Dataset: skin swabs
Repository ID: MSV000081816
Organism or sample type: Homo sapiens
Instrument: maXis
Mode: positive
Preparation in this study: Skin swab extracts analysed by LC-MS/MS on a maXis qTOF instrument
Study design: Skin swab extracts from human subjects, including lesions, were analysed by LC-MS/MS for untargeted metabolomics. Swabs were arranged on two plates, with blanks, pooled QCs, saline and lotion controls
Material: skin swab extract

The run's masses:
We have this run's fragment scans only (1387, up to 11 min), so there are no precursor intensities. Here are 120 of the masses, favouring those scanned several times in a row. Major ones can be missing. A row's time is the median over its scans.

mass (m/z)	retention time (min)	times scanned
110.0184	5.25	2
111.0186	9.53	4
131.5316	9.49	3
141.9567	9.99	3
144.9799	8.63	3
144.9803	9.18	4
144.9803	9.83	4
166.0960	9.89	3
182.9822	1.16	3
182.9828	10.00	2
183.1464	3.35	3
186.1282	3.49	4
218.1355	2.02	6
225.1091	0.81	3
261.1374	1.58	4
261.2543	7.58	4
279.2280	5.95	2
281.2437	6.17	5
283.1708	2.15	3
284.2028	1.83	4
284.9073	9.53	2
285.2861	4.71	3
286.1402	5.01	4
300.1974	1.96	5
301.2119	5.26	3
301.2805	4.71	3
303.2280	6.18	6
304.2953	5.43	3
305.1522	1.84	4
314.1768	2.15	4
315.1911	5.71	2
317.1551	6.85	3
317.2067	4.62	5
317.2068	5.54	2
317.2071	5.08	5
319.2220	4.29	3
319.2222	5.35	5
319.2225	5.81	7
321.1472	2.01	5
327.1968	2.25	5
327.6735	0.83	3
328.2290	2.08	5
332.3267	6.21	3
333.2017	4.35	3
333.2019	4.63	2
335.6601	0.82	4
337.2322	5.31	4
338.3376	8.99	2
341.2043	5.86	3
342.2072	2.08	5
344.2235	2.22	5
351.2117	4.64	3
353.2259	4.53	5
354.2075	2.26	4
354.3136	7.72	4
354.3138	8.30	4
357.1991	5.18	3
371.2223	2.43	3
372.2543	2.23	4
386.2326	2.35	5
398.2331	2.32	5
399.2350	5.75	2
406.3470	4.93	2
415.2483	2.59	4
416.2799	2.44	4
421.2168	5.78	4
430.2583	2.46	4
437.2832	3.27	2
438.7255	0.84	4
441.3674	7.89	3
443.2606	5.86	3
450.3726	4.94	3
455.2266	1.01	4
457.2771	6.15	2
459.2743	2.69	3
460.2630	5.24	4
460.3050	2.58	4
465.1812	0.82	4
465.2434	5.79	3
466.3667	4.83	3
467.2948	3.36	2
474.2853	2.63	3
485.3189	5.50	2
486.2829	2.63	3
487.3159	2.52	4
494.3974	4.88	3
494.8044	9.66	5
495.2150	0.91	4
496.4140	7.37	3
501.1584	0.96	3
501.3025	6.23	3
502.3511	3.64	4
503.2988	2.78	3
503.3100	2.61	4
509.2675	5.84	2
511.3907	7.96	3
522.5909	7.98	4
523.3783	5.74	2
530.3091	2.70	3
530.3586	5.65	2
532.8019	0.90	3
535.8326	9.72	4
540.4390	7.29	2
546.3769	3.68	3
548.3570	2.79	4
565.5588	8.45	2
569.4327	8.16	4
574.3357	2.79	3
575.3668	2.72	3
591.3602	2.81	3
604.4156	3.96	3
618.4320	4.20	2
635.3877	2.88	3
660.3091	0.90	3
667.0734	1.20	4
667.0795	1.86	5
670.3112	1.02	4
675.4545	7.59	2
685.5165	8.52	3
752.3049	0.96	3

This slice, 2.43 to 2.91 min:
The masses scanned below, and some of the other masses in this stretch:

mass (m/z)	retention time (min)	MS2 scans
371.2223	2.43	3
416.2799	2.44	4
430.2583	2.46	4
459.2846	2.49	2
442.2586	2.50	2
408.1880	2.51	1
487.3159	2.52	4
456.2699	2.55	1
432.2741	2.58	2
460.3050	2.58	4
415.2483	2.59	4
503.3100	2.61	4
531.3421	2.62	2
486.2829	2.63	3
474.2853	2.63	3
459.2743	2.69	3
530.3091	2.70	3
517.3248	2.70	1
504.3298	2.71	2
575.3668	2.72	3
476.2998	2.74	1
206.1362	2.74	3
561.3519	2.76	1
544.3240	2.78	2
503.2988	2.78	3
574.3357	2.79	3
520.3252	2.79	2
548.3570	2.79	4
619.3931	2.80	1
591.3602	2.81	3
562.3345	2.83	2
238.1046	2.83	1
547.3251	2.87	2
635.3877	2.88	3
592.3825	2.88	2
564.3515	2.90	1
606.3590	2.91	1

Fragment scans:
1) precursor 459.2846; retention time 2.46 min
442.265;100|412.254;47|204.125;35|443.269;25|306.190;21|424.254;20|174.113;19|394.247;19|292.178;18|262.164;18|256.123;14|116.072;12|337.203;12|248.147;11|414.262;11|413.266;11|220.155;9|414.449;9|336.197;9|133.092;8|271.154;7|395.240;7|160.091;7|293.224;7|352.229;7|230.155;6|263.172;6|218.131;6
Neutral losses: CH3NO to 414.262. Fragments with one fitting formula: 116.072 C5H10NO2+. No formula scored well. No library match.

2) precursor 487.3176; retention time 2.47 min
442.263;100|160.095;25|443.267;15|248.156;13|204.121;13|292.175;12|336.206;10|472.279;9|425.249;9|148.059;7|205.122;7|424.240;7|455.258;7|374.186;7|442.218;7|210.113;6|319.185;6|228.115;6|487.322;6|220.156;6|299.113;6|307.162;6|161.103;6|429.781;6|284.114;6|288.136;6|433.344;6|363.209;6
Neutral losses: C2H7N to 442.263. Ranked ion formulas (unconfirmed): C28H43N2O5+, score 0.14. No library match.

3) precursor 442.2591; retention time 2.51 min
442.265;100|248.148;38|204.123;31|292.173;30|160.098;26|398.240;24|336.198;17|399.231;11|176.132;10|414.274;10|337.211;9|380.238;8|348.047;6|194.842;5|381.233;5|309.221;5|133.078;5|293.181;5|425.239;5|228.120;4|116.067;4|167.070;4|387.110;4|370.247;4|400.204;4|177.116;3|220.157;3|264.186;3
Tentative composition C19H40NO10+. This scan alone may not settle the call.
Candidates for C19H39NO10 [M+H]+, with the chance of each: O=CN(CCOCCOCCOCCO)CCOCCOCCOCCOCCO (in silico): 0.12; something else: 0.88
Peaks: 442.265: C19H40NO10+ precursor; 425.239: C19H37O10+; 414.274: C18H40NO9+; 398.240: C17H36NO9+; 370.247: C16H36NO8+; 336.198: C15H30NO7+; 292.173: C13H26NO6+; 248.148: C11H22NO5+; 228.120: C11H18NO4+; 204.123: C9H18NO4+; 167.070: C9H11O3+; 160.098: C7H14NO3+

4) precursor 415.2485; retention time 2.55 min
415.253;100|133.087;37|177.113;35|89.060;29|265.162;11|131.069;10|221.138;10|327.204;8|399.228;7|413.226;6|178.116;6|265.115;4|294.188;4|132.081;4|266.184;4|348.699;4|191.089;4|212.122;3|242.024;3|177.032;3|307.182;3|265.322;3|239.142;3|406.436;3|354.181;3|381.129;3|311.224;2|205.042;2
[M+H]+ of C18H38O10, probably Nonaethylene glycol, OCCOCCOCCOCCOCCOCCOCCOCCOCCO. This scan alone may not settle the call.
Candidates for C18H38O10 [M+H]+, with the chance of each: Nonaethylene glycol, OCCOCCOCCOCCOCCOCCOCCOCCOCCO: 0.76; OCCOCCOCCOCC(COCCO)COCCOCCOCCO: 0.05; OCCOCCOCCOCCOCCOCC(O)CCC(CO)(CO)CO: 0.03; something else: 0.16
Peaks: 415.253: C18H39O10+ precursor; 327.204: C14H31O8+ (piece *OCCOCCOCCOCCOCCOCCOCCO); 265.162: C12H25O6+ (piece *CCOCCOCCOCCOCCOCCO); 221.138: C10H21O5+ (piece *CCOCCOCCOCCOCCO); 177.113: C8H17O4+ (piece *CCOCCOCCOCCO); 133.087: C6H13O3+ (piece *CCOCCOCCO); 131.069: C6H11O3+; 89.060: C4H9O2+ (piece *CCOCCO)

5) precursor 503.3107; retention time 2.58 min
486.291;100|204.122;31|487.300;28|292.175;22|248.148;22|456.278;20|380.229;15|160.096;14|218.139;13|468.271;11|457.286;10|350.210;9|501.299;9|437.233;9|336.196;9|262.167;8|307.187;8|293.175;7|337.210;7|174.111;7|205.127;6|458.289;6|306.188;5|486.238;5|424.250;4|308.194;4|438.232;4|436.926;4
Tentative composition C22H47O12+. This scan alone may not settle the call. Much of the strong signal is not assigned to this ion.

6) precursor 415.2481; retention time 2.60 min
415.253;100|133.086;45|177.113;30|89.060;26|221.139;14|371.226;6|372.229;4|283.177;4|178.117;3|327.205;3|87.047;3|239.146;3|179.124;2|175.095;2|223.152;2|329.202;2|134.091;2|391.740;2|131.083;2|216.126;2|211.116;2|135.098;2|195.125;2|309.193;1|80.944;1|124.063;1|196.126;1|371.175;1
[M+H]+ of C18H38O10, probably Nonaethylene glycol, OCCOCCOCCOCCOCCOCCOCCOCCOCCO. This scan alone may not settle the call.
Candidates for C18H38O10 [M+H]+, with the chance of each: Nonaethylene glycol, OCCOCCOCCOCCOCCOCCOCCOCCOCCO: 0.73; OCCOCCOCCOCC(COCCO)COCCOCCOCCO: 0.06; OCCOCCOCCOCCOCCOCC(O)CCC(CO)(CO)CO: 0.03; something else: 0.18
Peaks: 415.253: C18H39O10+ precursor; 371.226: C16H35O9+; 327.205: C14H31O8+ (piece *OCCOCCOCCOCCOCCOCCOCCO); 283.177: C12H27O7+ (piece *OCCOCCOCCOCCOCCOCCO); 223.152: C10H23O5+ (piece *CCOCCOCCOCCOCCO); 221.139: C10H21O5+ (piece *CCOCCOCCOCCOCCO); 177.113: C8H17O4+ (piece *CCOCCOCCOCCO); 175.095: C8H15O4+; 133.086: C6H13O3+ (piece *CCOCCOCCO); 89.060: C4H9O2+ (piece *CCOCCO)

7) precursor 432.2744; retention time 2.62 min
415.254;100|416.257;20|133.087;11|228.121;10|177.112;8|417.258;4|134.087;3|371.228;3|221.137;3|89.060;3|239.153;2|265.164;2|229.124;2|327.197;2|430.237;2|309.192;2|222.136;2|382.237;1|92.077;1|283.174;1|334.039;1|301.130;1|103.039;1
Elutes with scan 4, and the two masses fit one molecule, C18H38O10, as [M+H]+ there and [M+NH4]+ here. [M+NH4]+ of C18H38O10; best candidate, uncertain: Nonaethylene glycol, OCCOCCOCCOCCOCCOCCOCCOCCOCCO.
Candidates for C18H38O10 [M+NH4]+, with the chance of each: Nonaethylene glycol, OCCOCCOCCOCCOCCOCCOCCOCCOCCO: 0.65; something else: 0.35
Peaks: 415.254: C18H39O10+; 228.121: C11H18NO4+; 177.112: C8H17O4+; 133.087: C6H13O3+

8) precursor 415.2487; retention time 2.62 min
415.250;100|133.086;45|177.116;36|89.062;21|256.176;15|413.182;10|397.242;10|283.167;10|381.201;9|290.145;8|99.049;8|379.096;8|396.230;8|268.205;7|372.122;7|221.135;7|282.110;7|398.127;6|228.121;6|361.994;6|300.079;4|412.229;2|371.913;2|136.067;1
The ion is C18H39O10+. This scan alone may not settle the call.

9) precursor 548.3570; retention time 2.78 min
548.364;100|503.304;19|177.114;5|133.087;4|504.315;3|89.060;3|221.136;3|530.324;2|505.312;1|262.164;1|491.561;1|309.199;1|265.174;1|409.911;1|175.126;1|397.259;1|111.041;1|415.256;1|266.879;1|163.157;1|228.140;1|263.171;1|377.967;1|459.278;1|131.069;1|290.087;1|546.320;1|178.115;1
Tentative composition C24H54NO12+. This scan alone may not settle the call.
Peaks: 548.364: C24H54NO12+ precursor; 503.304: C22H47O12+; 459.278: C20H43O11+; 262.164: C12H24NO5+; 228.140: C15H18NO+; 221.136: C10H21O5+; 133.087: C6H13O3+; 89.060: C4H9O2+

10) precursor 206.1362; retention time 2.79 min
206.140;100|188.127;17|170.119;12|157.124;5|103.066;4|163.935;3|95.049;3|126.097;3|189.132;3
The ion is C9H20NO4+. This scan alone may not settle the call.
Candidates for C9H19NO4 [M+H]+, with the chance of each: Dexpanthenol, CC(C)(CO)C(O)C(=O)NCCCO: 0.14; 2-propylazepane-3,4,5,6-tetrol, CCCC1NCC(O)C(O)C(O)C1O: 0.09; CCCC(O)C1NC(CO)C(O)C1O: 0.07; 2-(hydroxymethyl)-6-propylpiperidine-3,4,5-triol, CCCC1NC(CO)C(O)C(O)C1O: 0.06; something else: 0.64
Peaks: 206.140: C9H20NO4+ precursor; 188.127: C9H18NO3+; 170.119: C9H16NO2+; 95.049: C6H7O+

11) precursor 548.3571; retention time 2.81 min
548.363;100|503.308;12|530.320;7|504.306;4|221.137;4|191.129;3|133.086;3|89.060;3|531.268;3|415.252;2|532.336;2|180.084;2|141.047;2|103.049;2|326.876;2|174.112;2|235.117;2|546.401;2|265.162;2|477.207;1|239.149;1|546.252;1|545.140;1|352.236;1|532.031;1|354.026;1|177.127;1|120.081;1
Tentative composition C24H54NO12+. This scan alone may not settle the call.
Peaks: 548.363: C24H54NO12+ precursor; 532.336: C23H50NO12+; 504.306: C21H46NO12+; 503.308: C22H47O12+; 415.252: C18H39O10+; 265.162: C12H25O6+; 239.149: C10H23O6+; 235.117: C10H19O6+; 221.137: C10H21O5+; 191.129: C9H19O4+; 177.127: C12H17O+; 174.112: C8H16NO3+; 133.086: C6H13O3+; 89.060: C4H9O2+

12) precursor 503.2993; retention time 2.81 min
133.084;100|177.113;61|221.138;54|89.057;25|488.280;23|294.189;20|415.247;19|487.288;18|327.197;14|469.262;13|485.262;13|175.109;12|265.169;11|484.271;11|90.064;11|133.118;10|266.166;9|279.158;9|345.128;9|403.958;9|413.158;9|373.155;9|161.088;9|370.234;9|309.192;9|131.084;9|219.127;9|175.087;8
[M+H]+ of C22H46O12, probably undecaethylene glycol, OCCOCCOCCOCCOCCOCCOCCOCCOCCOCCOCCO. Class: Organooxygen compounds. This scan alone may not settle the call.
Candidates for C22H46O12 [M+H]+, with the chance of each: undecaethylene glycol, OCCOCCOCCOCCOCCOCCOCCOCCOCCOCCOCCO: 0.77; something else: 0.23
Peaks: 469.262: C21H41O11+; 309.192: C14H29O7+ (piece *CCOCCOCCOCCOCCOCCOCCO); 221.138: C10H21O5+ (piece *CCOCCOCCOCCOCCO); 177.113: C8H17O4+ (piece *CCOCCOCCOCCO); 133.084: C6H13O3+ (piece *CCOCCOCCO); 131.084: C10H11+

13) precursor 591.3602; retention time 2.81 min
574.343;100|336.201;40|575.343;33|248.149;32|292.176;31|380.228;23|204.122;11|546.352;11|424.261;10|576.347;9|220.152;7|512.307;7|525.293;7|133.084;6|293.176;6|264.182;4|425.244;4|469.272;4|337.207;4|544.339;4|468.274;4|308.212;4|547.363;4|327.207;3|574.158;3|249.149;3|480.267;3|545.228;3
Tentative composition C26H55O14+. This scan alone may not settle the call. Much of the strong signal is not assigned to this ion.

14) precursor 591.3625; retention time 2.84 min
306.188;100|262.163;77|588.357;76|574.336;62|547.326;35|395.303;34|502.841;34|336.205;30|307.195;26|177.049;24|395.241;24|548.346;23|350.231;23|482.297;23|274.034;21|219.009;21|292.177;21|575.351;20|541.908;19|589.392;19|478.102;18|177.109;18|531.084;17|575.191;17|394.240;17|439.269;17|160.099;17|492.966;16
Tentative composition C26H55O14+. This scan alone may not settle the call. Much of the strong signal is not assigned to this ion.

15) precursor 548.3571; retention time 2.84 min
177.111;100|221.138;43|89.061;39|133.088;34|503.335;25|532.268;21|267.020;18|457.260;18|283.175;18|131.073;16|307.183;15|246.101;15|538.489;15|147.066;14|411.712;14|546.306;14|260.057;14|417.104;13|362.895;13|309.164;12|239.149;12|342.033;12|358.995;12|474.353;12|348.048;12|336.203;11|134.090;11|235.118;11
Neutral losses: CH3NO to 503.335, C2H2O3 to 474.353. Fragments with one fitting formula: 89.061 C4H9O2+. Often a marker: 89.061 (polyethylene glycol unit); isomers are possible. No formula scored well. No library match.

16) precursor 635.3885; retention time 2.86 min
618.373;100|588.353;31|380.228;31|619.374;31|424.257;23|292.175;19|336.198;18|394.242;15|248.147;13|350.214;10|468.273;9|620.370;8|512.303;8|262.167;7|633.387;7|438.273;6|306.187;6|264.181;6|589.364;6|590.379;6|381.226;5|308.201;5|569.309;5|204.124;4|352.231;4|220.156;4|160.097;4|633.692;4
Tentative composition C28H59O15+. This scan alone may not settle the call. Much of the strong signal is not assigned to this ion.

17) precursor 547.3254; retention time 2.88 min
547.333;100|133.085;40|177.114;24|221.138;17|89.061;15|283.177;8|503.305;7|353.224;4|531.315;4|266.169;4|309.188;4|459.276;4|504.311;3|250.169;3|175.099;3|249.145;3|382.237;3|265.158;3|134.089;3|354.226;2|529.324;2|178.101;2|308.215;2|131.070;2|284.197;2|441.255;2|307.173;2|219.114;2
[M+H]+ of C24H50O13; best candidate, uncertain: dodecaethylene glycol, OCCOCCOCCOCCOCCOCCOCCOCCOCCOCCOCCOCCO.
Candidates for C24H50O13 [M+H]+, with the chance of each: dodecaethylene glycol, OCCOCCOCCOCCOCCOCCOCCOCCOCCOCCOCCOCCO: 0.68; something else: 0.32
Peaks: 547.333: C24H51O13+ precursor; 529.324: C24H49O12+; 503.305: C22H47O12+; 459.276: C20H43O11+; 309.188: C14H29O7+; 283.177: C12H27O7+; 265.158: C19H21O+; 221.138: C10H21O5+; 219.114: C17H15+; 133.085: C6H13O3+; 131.070: C6H11O3+; 89.061: C4H9O2+

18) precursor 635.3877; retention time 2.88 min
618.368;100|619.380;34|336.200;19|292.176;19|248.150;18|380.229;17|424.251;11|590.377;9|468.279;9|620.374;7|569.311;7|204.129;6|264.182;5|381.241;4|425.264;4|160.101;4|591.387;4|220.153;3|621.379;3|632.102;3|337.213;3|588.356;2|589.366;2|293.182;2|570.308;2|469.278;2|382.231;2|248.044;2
Tentative composition C28H59O15+. This scan alone may not settle the call.

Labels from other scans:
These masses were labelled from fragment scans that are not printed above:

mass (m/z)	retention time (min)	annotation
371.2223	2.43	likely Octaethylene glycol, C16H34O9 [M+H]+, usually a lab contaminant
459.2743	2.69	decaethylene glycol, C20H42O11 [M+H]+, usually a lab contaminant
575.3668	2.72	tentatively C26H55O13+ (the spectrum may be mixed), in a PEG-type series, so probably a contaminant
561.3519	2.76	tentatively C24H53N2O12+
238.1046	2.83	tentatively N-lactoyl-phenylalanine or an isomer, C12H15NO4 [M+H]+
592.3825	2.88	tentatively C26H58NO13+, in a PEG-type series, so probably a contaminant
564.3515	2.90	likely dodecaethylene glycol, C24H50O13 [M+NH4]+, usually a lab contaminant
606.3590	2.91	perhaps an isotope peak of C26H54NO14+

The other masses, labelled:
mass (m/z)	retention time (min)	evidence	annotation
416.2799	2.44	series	probably an ethoxylated polymer, one of a series 44.026 Da apart in neutral mass
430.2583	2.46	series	probably an ethoxylated polymer, one of a series 44.026 Da apart in neutral mass
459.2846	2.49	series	probably an ethoxylated polymer, one of a series 44.026 Da apart in neutral mass
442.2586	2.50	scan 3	tentatively C19H40NO10+, in a PEG-type series, so probably a contaminant
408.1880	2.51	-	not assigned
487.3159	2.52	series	probably an ethoxylated polymer, one of a series 44.026 Da apart in neutral mass
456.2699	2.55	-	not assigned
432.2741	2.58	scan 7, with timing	probably [M+NH4]+ of the molecule that gives 415.2483 (likely Nonaethylene glycol), usually a lab contaminant
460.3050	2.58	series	probably an ethoxylated polymer, one of a series 44.026 Da apart in neutral mass
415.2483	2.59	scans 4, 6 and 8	likely Nonaethylene glycol, C18H38O10 [M+H]+, usually a lab contaminant
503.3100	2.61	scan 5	tentatively C22H47O12+ (the spectrum may be mixed), in a PEG-type series, so probably a contaminant
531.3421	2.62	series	probably an ethoxylated polymer, one of a series 44.026 Da apart in neutral mass
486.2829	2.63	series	probably an ethoxylated polymer, one of a series 44.026 Da apart in neutral mass
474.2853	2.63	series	probably an ethoxylated polymer, one of a series 44.026 Da apart in neutral mass
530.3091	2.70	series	probably an ethoxylated polymer, one of a series 44.026 Da apart in neutral mass
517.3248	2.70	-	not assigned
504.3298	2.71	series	probably an ethoxylated polymer, one of a series 44.026 Da apart in neutral mass
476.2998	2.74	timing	probably [M+NH4]+ of the molecule that gives 459.2743 (decaethylene glycol), usually a lab contaminant
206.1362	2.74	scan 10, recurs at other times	probably C9H20NO4+ (perhaps background, or a peak's tail)
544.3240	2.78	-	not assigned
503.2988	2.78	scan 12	likely undecaethylene glycol, C22H46O12 [M+H]+, usually a lab contaminant
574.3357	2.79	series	probably an ethoxylated polymer, one of a series 44.026 Da apart in neutral mass
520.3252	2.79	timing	probably [M+NH4]+ of the molecule that gives 503.2988 (likely undecaethylene glycol), usually a lab contaminant
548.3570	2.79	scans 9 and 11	tentatively C24H54NO12+, in a PEG-type series, so probably a contaminant
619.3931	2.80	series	probably an ethoxylated polymer, one of a series 44.026 Da apart in neutral mass
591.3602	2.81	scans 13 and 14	tentatively C26H55O14+ (the spectrum may be mixed), in a PEG-type series, so probably a contaminant
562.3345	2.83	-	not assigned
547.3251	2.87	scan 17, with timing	probably [M+H]+ of the molecule that gives 564.3515 (likely dodecaethylene glycol), usually a lab contaminant
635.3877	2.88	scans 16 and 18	tentatively C28H59O15+ (the spectrum may be mixed), in a PEG-type series, so probably a contaminant

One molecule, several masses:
- At 2.59 min, 2 masses probably come from one molecule, likely Nonaethylene glycol (C18H38O10), usually a lab contaminant: 415.2483 [M+H]+ and 432.2741 [M+NH4]+.
- At 2.69 min, 2 masses probably come from one molecule, decaethylene glycol (C20H42O11), usually a lab contaminant: 459.2743 [M+H]+ and 476.2998 [M+NH4]+.
- At 2.78 min, 2 masses probably come from one molecule, likely undecaethylene glycol (C22H46O12), usually a lab contaminant: 503.2988 [M+H]+ and 520.3252 [M+NH4]+.
- At 2.90 min, 2 masses probably come from one molecule, likely dodecaethylene glycol (C24H50O13), usually a lab contaminant: 564.3515 [M+NH4]+ and 547.3251 [M+H]+.